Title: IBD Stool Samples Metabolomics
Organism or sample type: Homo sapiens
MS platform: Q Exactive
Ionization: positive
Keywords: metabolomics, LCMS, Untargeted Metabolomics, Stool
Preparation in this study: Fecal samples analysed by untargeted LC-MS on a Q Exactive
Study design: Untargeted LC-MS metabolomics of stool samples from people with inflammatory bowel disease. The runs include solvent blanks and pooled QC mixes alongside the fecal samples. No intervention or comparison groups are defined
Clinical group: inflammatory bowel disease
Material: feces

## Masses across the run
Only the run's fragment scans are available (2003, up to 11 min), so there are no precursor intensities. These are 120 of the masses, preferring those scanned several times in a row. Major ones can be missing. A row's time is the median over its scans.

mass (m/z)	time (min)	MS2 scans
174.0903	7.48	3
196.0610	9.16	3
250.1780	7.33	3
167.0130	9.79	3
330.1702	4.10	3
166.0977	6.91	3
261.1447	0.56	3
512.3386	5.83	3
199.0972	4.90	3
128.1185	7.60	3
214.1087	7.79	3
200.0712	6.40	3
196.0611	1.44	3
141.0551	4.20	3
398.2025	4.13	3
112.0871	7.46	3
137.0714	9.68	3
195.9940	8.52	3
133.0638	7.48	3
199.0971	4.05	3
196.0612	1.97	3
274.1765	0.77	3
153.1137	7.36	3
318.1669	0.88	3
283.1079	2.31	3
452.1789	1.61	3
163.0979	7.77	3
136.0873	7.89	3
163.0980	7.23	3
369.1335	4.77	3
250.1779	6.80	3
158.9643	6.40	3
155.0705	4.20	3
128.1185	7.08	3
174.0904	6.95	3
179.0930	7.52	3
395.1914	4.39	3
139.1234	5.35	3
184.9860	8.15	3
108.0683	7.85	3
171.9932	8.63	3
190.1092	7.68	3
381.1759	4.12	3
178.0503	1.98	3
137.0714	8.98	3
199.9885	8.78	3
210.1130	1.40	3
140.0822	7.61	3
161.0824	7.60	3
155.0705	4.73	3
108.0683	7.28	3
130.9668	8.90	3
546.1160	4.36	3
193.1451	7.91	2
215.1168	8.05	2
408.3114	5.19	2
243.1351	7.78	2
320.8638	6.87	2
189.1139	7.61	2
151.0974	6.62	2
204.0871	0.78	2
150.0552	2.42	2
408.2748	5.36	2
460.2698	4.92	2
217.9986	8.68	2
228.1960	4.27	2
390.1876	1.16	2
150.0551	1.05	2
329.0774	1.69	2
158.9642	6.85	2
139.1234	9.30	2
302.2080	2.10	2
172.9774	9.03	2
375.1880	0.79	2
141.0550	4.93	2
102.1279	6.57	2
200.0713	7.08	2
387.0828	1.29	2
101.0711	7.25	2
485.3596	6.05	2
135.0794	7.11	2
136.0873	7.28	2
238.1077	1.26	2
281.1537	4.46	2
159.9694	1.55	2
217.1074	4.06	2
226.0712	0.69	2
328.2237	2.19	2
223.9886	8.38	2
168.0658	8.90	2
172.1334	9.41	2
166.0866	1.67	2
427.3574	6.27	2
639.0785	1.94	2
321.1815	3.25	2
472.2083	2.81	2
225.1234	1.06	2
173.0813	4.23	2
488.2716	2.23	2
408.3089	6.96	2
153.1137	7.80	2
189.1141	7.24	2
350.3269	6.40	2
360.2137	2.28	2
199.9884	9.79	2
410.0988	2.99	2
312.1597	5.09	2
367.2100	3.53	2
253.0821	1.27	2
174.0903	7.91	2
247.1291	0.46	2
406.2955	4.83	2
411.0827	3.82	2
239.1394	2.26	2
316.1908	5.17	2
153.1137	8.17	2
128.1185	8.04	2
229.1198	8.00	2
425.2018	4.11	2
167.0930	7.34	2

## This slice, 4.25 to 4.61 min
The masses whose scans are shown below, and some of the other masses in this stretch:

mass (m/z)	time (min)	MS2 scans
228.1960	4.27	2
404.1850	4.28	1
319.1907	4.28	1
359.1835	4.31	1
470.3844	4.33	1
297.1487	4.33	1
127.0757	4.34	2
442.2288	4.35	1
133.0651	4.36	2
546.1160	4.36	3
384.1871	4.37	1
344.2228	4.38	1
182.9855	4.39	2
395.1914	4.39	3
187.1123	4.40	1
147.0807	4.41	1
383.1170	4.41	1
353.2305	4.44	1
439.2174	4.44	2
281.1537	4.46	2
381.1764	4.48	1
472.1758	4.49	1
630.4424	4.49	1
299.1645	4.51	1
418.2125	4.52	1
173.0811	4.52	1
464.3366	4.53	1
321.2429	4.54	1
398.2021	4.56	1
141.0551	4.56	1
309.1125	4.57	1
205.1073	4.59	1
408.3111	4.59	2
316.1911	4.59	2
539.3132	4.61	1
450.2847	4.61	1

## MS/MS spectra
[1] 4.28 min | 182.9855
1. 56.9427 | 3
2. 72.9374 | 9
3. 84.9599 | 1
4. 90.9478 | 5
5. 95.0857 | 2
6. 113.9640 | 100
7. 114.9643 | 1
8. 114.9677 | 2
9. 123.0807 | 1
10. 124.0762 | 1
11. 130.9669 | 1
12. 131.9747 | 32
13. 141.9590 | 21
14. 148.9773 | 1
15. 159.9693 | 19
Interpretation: Reads as inorganic or metal-containing ion. (p = 0.80)

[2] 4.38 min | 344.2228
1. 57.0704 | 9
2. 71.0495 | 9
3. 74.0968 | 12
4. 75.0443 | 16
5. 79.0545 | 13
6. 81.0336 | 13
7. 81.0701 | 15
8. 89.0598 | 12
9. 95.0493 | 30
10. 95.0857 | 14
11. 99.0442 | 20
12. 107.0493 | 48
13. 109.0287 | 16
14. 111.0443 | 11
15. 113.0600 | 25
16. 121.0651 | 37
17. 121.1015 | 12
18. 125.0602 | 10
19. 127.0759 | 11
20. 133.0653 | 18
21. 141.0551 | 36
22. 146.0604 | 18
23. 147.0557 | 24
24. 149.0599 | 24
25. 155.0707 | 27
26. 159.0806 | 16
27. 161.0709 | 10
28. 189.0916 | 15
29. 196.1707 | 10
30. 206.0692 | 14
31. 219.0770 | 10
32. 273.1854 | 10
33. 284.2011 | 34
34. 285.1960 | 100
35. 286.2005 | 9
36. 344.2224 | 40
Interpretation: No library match. No formula scored well. Precursor loses C2H4O2 to 284.2011. Small ions: 155.0707 C8H11O3+, 141.0551 C7H9O3+, 127.0759 C7H11O2+, 125.0602 C7H9O2+, 121.1015 C9H13+, 121.0651 C8H9O+, 113.0600 C6H9O2+, 111.0443 C6H7O2+, 109.0287 C6H5O2+, 107.0493 C7H7O+, 99.0442 C5H7O2+, 95.0857 C7H11+, 95.0493 C6H7O+, 89.0598 C4H9O2+, 81.0701 C6H9+, 81.0336 C5H5O+, 79.0545 C6H7+, 75.0443 C3H7O2+, 74.0968 C4H12N+, 71.0495 C4H7O+, 57.0704 C4H9+.

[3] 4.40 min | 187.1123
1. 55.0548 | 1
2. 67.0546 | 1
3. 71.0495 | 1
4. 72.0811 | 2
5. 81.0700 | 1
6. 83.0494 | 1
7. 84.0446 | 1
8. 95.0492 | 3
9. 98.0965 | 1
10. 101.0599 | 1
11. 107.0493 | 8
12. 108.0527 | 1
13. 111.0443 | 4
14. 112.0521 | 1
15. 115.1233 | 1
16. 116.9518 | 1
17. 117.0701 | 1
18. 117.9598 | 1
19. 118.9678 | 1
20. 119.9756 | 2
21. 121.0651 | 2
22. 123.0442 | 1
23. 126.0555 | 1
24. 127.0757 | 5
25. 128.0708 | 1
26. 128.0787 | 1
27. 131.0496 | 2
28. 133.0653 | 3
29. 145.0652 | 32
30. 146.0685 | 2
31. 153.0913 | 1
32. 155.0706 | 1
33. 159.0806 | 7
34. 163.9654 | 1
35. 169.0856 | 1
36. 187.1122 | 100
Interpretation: Best ion formula, uncertain: C13H15O+. (p = 0.51).
Peak assignments: 55.0548: C4H7+; 95.0492: C6H7O+; 107.0493: C7H7O+; 121.0651: C8H9O+; 131.0496: C9H7O+; 133.0653: C9H9O+; 145.0652: C10H9O+; 159.0806: C11H11O+; 187.1122: C13H15O+ precursor

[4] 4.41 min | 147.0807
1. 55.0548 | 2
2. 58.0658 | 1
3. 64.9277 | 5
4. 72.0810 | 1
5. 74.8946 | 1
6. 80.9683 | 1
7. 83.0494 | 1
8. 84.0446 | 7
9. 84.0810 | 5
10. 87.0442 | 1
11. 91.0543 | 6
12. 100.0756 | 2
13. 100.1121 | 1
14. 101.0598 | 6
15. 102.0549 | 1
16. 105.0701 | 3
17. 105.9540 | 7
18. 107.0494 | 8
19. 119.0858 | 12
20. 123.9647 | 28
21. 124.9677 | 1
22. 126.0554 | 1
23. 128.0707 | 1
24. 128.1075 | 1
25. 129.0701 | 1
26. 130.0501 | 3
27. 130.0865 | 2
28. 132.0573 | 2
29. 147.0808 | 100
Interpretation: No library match. No formula scored well. Precursor loses CO to 119.0858, C2H2O to 105.0701. Small ions: 119.0858 C9H11+, 107.0494 C7H7O+, 105.0701 C8H9+, 91.0543 C7H7+, 84.0810 C5H10N+, 55.0548 C4H7+.

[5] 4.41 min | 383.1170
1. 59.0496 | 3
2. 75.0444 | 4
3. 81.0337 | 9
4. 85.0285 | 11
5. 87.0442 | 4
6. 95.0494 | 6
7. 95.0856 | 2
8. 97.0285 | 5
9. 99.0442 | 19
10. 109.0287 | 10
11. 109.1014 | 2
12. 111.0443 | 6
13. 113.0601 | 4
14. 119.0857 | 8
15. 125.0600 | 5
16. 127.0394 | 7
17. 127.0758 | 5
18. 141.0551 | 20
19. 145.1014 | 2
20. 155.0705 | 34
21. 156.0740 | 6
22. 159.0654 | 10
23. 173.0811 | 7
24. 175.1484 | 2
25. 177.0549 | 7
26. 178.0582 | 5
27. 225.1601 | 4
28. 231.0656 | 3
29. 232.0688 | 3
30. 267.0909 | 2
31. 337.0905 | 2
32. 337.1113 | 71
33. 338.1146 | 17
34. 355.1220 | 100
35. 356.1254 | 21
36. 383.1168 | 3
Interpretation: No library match. Tentative formulas, best first: C12H24NaO12+ 0.10; C18H23O7S+ 0.10. Precursor loses CO to 355.1220, CH2O2 to 337.1113. Small ions: 173.0811 C8H13O4+, 159.0654 C7H11O4+, 155.0705 C8H11O3+, 141.0551 C7H9O3+, 127.0394 C6H7O3+, 125.0600 C7H9O2+, 119.0857 C9H11+, 111.0443 C6H7O2+, 109.0287 C6H5O2+, 99.0442 C5H7O2+, 95.0494 C6H7O+, 85.0285 C4H5O2+, 81.0337 C5H5O+.

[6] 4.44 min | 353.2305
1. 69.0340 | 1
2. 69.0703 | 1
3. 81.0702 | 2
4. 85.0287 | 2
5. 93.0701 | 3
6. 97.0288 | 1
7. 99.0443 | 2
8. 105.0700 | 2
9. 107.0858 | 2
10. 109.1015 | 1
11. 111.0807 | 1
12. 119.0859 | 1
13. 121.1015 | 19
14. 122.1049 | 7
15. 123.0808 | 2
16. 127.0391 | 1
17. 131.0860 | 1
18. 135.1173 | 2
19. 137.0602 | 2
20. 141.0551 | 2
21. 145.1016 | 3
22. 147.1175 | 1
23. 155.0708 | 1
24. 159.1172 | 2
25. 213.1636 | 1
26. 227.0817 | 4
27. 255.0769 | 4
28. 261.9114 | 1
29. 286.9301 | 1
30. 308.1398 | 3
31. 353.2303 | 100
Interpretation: Best ion formula, uncertain: C18H34NaO5+. This scan alone may not settle the call. (p = 0.74).
Peak assignments: 69.0340: C4H5O+; 69.0703: C5H9+; 81.0702: C6H9+; 85.0287: C4H5O2+; 93.0701: C7H9+; 97.0288: C5H5O2+; 99.0443: C5H7O2+; 105.0700: C8H9+; 107.0858: C8H11+; 109.1015: C8H13+; 111.0807: C7H11O+; 119.0859: C9H11+; 121.1015: C9H13+; 123.0808: C8H11O+; 127.0391: C6H7O3+; 131.0860: C10H11+; 135.1173: C10H15+; 137.0602: C8H9O2+; 141.0551: C7H9O3+; 145.1016: C11H13+; 147.1175: C11H15+; 155.0708: C8H11O3+; 159.1172: C12H15+; 213.1636: C16H21+; 353.2303: C18H34NaO5+ precursor

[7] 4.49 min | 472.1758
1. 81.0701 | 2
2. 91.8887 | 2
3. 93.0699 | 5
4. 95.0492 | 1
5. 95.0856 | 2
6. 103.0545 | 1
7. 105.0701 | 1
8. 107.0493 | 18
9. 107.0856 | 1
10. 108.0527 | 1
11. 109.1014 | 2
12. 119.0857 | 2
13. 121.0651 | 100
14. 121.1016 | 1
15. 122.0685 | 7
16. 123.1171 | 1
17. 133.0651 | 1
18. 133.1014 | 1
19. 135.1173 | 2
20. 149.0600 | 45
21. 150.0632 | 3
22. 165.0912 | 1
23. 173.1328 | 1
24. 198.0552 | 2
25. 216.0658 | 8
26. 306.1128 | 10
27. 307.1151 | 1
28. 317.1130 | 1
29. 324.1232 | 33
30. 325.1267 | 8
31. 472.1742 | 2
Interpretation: Best ion formula, uncertain: C28H26NO6+. (p = 0.61).
Candidates for C28H25NO6 [M+H]+, with the chance of each: CCOc1ccc(C(=O)c2cn(Cc3ccccc3OC)c3cc4c(cc3c2=O)OCCO4)cc1 15%; COc1ccc(COC(=O)C2=C(C)NC3=C(C(=O)CCC3)C2c2coc3ccccc3c2=O)cc1 7%; something else 78%
Peak assignments: 93.0699: C7H9+; 107.0493: C7H7O+; 121.0651: C8H9O+; 149.0600: C9H9O2+; 216.0658: C12H10NO3+; 306.1128: C19H16NO3+; 324.1232: C19H18NO4+; 472.1742: C28H26NO6+ precursor

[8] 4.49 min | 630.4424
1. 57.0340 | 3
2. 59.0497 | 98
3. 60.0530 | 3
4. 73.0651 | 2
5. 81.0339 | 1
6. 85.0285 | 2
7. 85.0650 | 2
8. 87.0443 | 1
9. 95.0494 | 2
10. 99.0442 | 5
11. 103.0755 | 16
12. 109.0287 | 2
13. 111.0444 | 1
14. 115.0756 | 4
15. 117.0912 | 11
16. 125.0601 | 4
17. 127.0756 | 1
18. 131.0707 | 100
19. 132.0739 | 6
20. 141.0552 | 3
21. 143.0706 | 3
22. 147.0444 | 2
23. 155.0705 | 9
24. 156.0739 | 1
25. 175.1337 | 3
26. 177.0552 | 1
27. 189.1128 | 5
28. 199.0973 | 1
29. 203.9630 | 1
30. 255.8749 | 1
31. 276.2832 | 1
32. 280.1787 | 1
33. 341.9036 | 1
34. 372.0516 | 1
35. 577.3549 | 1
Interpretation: Likely formula C30H60O12 ([M+NH4]+, ion C30H64NO12+). (p = 0.93).
Candidates for C30H60O12 [M+NH4]+, with the chance of each: CC(O)COC(C)COC(C)COC(C)COC(C)COC(C)COC(C)COC(C)COC(C)COC(C)C(=O)O (in silico) 11%; CC(O)COC(C)COC(C)COC(C)COC(C)COC(C)COC(C)COC(C)COC(C)COCCC(=O)O 4%; something else 85%
Peak assignments: 59.0497: C3H7O+; 99.0442: C5H7O2+; 103.0755: C5H11O2+; 117.0912: C6H13O2+; 131.0707: C6H11O3+; 155.0705: C8H11O3+; 189.1128: C9H17O4+

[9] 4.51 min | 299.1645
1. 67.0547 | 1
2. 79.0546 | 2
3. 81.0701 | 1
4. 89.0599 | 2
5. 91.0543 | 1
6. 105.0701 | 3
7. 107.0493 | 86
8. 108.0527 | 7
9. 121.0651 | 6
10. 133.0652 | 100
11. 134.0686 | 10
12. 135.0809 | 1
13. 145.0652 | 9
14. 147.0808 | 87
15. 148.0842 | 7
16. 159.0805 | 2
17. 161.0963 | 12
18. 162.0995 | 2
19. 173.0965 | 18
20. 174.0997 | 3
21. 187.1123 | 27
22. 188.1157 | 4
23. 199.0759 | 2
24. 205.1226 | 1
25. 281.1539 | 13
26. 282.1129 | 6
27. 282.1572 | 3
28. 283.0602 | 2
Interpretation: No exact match. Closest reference: Enterodiol, OCC(Cc1cccc(O)c1)C(CO)Cc1cccc(O)c1 ([M+H-H2O]+ 285.1485), shifted by +14.0157 (+CH2). 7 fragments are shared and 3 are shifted. That gives C19H23O3+. Reads as one more CH2 (methylated form or homolog). The formula is firmer than the structure.
Peak assignments: 79.0546: C6H7+; 91.0543: C7H7+; 105.0701: C8H9+; 107.0493: C7H7O+; 121.0651: C8H9O+; 133.0652: C9H9O+; 135.0809: C9H11O+; 145.0652: C10H9O+; 147.0808: C10H11O+; 159.0805: C11H11O+; 161.0963: C11H13O+; 173.0965: C12H13O+; 187.1123: C13H15O+; 281.1539: C19H21O2+

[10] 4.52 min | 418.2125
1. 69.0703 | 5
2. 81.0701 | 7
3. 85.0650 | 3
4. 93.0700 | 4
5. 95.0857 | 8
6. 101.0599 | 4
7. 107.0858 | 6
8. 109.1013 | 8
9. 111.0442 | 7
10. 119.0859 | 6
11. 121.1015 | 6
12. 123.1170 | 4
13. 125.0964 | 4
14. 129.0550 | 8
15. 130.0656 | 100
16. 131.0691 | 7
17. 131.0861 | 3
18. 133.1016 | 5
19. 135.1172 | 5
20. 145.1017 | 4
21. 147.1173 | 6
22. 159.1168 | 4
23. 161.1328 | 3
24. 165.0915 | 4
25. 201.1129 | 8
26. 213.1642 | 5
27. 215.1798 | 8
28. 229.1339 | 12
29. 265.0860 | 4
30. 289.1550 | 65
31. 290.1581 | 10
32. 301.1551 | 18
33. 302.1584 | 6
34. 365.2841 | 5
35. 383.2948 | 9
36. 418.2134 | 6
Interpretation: Likely formula C25H27N3O3 ([M+H]+, ion C25H28N3O3+). (p = 0.82).
Peak assignments: 69.0703: C5H9+; 81.0701: C6H9+; 93.0700: C7H9+; 95.0857: C7H11+; 101.0599: C5H9O2+; 107.0858: C8H11+; 109.1013: C8H13+; 111.0442: C6H7O2+; 119.0859: C9H11+; 121.1015: C9H13+; 129.0550: C6H9O3+; 130.0656: C9H8N+; 133.1016: C10H13+; 135.1172: C10H15+; 147.1173: C11H15+; 159.1168: C12H15+; 213.1642: C16H21+; 215.1798: C16H23+; 229.1339: C14H17N2O+; 289.1550: C16H21N2O3+; 301.1551: C17H21N2O3+; 418.2134: C25H28N3O3+ precursor

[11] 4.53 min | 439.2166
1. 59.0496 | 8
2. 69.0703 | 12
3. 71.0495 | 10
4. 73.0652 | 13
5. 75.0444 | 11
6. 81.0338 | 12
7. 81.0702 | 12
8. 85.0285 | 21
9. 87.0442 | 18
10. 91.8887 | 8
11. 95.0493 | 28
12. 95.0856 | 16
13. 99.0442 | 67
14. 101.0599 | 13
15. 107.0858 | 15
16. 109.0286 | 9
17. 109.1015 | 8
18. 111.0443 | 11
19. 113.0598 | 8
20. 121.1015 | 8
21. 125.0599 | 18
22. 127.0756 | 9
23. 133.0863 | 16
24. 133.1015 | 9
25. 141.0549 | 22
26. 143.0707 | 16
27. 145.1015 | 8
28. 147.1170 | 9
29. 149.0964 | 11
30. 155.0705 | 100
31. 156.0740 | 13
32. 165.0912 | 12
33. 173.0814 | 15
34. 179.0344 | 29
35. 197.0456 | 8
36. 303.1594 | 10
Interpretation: Likely formula C19H34O11 ([M+H]+, ion C19H35O11+). (p = 0.80).
Peak assignments: 59.0496: C3H7O+; 69.0703: C5H9+; 71.0495: C4H7O+; 73.0652: C4H9O+; 75.0444: C3H7O2+; 81.0338: C5H5O+; 81.0702: C6H9+; 85.0285: C4H5O2+; 87.0442: C4H7O2+; 95.0493: C6H7O+; 95.0856: C7H11+; 99.0442: C5H7O2+; 101.0599: C5H9O2+; 107.0858: C8H11+; 109.0286: C6H5O2+; 109.1015: C8H13+; 111.0443: C6H7O2+; 113.0598: C6H9O2+; 121.1015: C9H13+; 125.0599: C7H9O2+; 127.0756: C7H11O2+; 133.0863: C6H13O3+; 133.1015: C10H13+; 141.0549: C7H9O3+; 143.0707: C7H11O3+; 145.1015: C11H13+; 147.1170: C11H15+; 149.0964: C10H13O+; 155.0705: C8H11O3+; 165.0912: C10H13O2+; 173.0814: C8H13O4+; 179.0344: C9H7O4+; 197.0456: C9H9O5+; 303.1594: C18H23O4+

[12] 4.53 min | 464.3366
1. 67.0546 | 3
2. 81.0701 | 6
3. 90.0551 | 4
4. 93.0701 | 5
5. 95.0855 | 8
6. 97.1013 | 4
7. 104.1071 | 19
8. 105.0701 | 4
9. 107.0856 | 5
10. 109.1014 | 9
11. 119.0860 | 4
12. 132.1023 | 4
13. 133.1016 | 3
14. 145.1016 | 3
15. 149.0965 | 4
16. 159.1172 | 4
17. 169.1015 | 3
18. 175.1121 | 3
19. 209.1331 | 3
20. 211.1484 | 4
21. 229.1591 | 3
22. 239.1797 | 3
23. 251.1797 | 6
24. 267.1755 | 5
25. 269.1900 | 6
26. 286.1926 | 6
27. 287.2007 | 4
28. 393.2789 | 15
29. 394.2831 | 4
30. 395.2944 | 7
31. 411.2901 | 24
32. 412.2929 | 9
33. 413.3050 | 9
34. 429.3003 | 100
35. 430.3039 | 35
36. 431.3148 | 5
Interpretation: Best ion formula, uncertain: C27H46NO5+. (p = 0.60).
Peak assignments: 81.0701: C6H9+; 90.0551: C3H8NO2+; 93.0701: C7H9+; 95.0855: C7H11+; 97.1013: C7H13+; 104.1071: C5H14NO+; 105.0701: C8H9+; 107.0856: C8H11+; 109.1014: C8H13+; 132.1023: C6H14NO2+; 211.1484: C16H19+; 251.1797: C19H23+; 287.2007: C19H27O2+; 393.2789: C27H37O2+; 411.2901: C27H39O3+; 429.3003: C27H41O4+

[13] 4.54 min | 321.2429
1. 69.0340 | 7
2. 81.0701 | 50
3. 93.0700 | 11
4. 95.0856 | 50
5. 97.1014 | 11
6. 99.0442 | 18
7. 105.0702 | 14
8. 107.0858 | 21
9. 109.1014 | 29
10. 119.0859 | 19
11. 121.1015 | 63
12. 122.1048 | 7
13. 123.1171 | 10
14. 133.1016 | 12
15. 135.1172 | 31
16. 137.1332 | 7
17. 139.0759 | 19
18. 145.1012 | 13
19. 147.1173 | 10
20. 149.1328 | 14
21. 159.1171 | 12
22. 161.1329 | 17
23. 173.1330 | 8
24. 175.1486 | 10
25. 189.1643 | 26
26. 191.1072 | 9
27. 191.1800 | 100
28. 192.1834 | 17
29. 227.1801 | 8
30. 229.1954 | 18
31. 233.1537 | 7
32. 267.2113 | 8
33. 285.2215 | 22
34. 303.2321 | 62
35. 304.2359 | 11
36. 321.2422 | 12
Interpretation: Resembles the [M+H]+ spectrum of Sclareolide (CC1(C)CCCC2(C)C1CCC1(C)OC(=O)CC12, m/z 251.2006); the precursor differs by +C4H6O. (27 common, 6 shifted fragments) Formula C20H32O3, [M+H]+. The scaffold is a hypothesis.
Peak assignments: 81.0701: C6H9+; 93.0700: C7H9+; 95.0856: C7H11+; 97.1014: C7H13+; 107.0858: C8H11+; 109.1014: C8H13+; 119.0859: C9H11+; 121.1015: C9H13+; 123.1171: C9H15+; 133.1016: C10H13+; 135.1172: C10H15+; 137.1332: C10H17+; 139.0759: C8H11O2+; 145.1012: C11H13+; 147.1173: C11H15+; 149.1328: C11H17+; 159.1171: C12H15+; 161.1329: C12H17+; 173.1330: C13H17+; 175.1486: C13H19+; 189.1643: C14H21+; 191.1072: C12H15O2+; 191.1800: C14H23+; 233.1537: C15H21O2+; 285.2215: C20H29O+; 303.2321: C20H31O2+; 321.2422: C20H33O3+ precursor

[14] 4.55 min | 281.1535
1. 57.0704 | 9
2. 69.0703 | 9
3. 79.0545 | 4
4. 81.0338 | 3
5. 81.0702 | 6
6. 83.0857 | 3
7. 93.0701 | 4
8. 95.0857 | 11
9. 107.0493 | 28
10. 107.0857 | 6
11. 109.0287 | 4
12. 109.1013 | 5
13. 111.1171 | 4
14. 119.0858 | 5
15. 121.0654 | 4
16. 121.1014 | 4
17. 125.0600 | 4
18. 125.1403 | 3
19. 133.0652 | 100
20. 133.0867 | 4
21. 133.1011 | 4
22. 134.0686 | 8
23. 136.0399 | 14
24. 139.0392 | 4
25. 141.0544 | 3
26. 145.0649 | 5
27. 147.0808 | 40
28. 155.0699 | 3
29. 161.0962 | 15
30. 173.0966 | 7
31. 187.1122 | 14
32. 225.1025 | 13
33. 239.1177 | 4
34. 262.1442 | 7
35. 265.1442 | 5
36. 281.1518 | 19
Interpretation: Composition C19H21O2+; not identified further. (p = 1.00).
Peak assignments: 57.0704: C4H9+; 69.0703: C5H9+; 79.0545: C6H7+; 81.0702: C6H9+; 93.0701: C7H9+; 95.0857: C7H11+; 107.0493: C7H7O+; 107.0857: C8H11+; 109.1013: C8H13+; 111.1171: C8H15+; 119.0858: C9H11+; 121.1014: C9H13+; 133.0652: C9H9O+; 133.1011: C10H13+; 145.0649: C10H9O+; 147.0808: C10H11O+; 161.0962: C11H13O+; 173.0966: C12H13O+; 187.1122: C13H15O+; 281.1518: C19H21O2+ precursor

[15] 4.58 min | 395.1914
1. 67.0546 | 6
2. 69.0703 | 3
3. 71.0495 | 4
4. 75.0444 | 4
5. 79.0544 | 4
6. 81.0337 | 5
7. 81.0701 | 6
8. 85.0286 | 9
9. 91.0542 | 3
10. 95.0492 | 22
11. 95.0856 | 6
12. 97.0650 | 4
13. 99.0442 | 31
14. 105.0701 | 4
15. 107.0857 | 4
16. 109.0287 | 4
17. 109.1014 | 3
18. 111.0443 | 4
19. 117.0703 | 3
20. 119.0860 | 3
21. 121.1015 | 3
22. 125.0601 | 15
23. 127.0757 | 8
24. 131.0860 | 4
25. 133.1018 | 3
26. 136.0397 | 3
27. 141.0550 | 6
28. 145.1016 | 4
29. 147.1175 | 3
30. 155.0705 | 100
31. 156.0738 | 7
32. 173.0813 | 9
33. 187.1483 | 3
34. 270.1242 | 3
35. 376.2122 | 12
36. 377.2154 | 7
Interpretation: Likely formula C17H30O10 ([M+H]+, ion C17H31O10+). (p = 0.77).
Candidates for C17H30O10 [M+H]+, with the chance of each: COCC1OC(OC2C3COC(O3)C(OC)C2OC)C(OC)C(OC)C1O (in silico) 10%; COCC1OC(OC2C3COC(O3)C(O)C2OC)C(OC)C(OC)C1OC (in silico) 3%; COCC1OC(OC2C=C(OC)C(O)OC2CO)C(OC)C(OC)C1OC 3%; COCC1OC(OC2C3COC(O3)C(OC)C2OC)C(O)C(OC)C1OC (in silico) 3%; something else 81%
Peak assignments: 67.0546: C5H7+; 75.0444: C3H7O2+; 79.0544: C6H7+; 81.0337: C5H5O+; 81.0701: C6H9+; 85.0286: C4H5O2+; 95.0492: C6H7O+; 95.0856: C7H11+; 99.0442: C5H7O2+; 107.0857: C8H11+; 109.0287: C6H5O2+; 125.0601: C7H9O2+; 127.0757: C7H11O2+; 131.0860: C10H11+; 141.0550: C7H9O3+; 155.0705: C8H11O3+; 173.0813: C8H13O4+

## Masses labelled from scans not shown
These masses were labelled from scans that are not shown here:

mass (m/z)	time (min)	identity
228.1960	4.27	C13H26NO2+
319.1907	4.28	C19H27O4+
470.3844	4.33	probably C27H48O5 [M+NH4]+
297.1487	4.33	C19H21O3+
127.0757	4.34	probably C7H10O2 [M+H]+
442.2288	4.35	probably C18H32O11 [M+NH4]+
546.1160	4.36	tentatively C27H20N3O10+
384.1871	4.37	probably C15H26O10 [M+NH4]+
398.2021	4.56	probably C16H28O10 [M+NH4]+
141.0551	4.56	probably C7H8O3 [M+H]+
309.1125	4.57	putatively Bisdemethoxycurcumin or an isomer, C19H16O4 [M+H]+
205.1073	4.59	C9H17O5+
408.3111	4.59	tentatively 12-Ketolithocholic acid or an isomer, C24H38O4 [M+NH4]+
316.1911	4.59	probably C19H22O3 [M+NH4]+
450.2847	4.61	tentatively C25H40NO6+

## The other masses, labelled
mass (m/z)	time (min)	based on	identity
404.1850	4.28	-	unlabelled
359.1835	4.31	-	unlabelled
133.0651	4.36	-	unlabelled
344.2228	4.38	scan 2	unlabelled
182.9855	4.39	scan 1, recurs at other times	probably an inorganic or metal-containing ion (perhaps background, or a peak's tail)
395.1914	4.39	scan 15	probably C17H30O10 [M+H]+
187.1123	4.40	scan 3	tentatively C13H15O+
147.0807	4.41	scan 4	unlabelled
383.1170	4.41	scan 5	unlabelled
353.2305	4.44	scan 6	tentatively C18H34NaO5+
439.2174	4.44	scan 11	probably C19H34O11 [M+H]+
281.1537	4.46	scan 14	C19H21O2+
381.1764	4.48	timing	probably [M+H]+ of the molecule that gives 398.2021 (C16H28O10)
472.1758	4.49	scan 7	tentatively C28H26NO6+
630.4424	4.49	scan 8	probably C30H60O12 [M+NH4]+
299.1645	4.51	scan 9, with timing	probably [M+H]+ of the molecule that gives 316.1911 (C19H22O3)
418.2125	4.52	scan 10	probably C25H27N3O3 [M+H]+
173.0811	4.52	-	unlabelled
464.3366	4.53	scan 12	tentatively C27H46NO5+
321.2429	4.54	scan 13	probably C20H32O3 [M+H]+
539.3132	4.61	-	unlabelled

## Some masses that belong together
- At 4.56 min, 2 masses probably come from one molecule, C16H28O10: 398.2021 [M+NH4]+ and 381.1764 [M+H]+.
- At 4.59 min, 2 masses probably come from one molecule, C19H22O3: 316.1911 [M+NH4]+ and 299.1645 [M+H]+.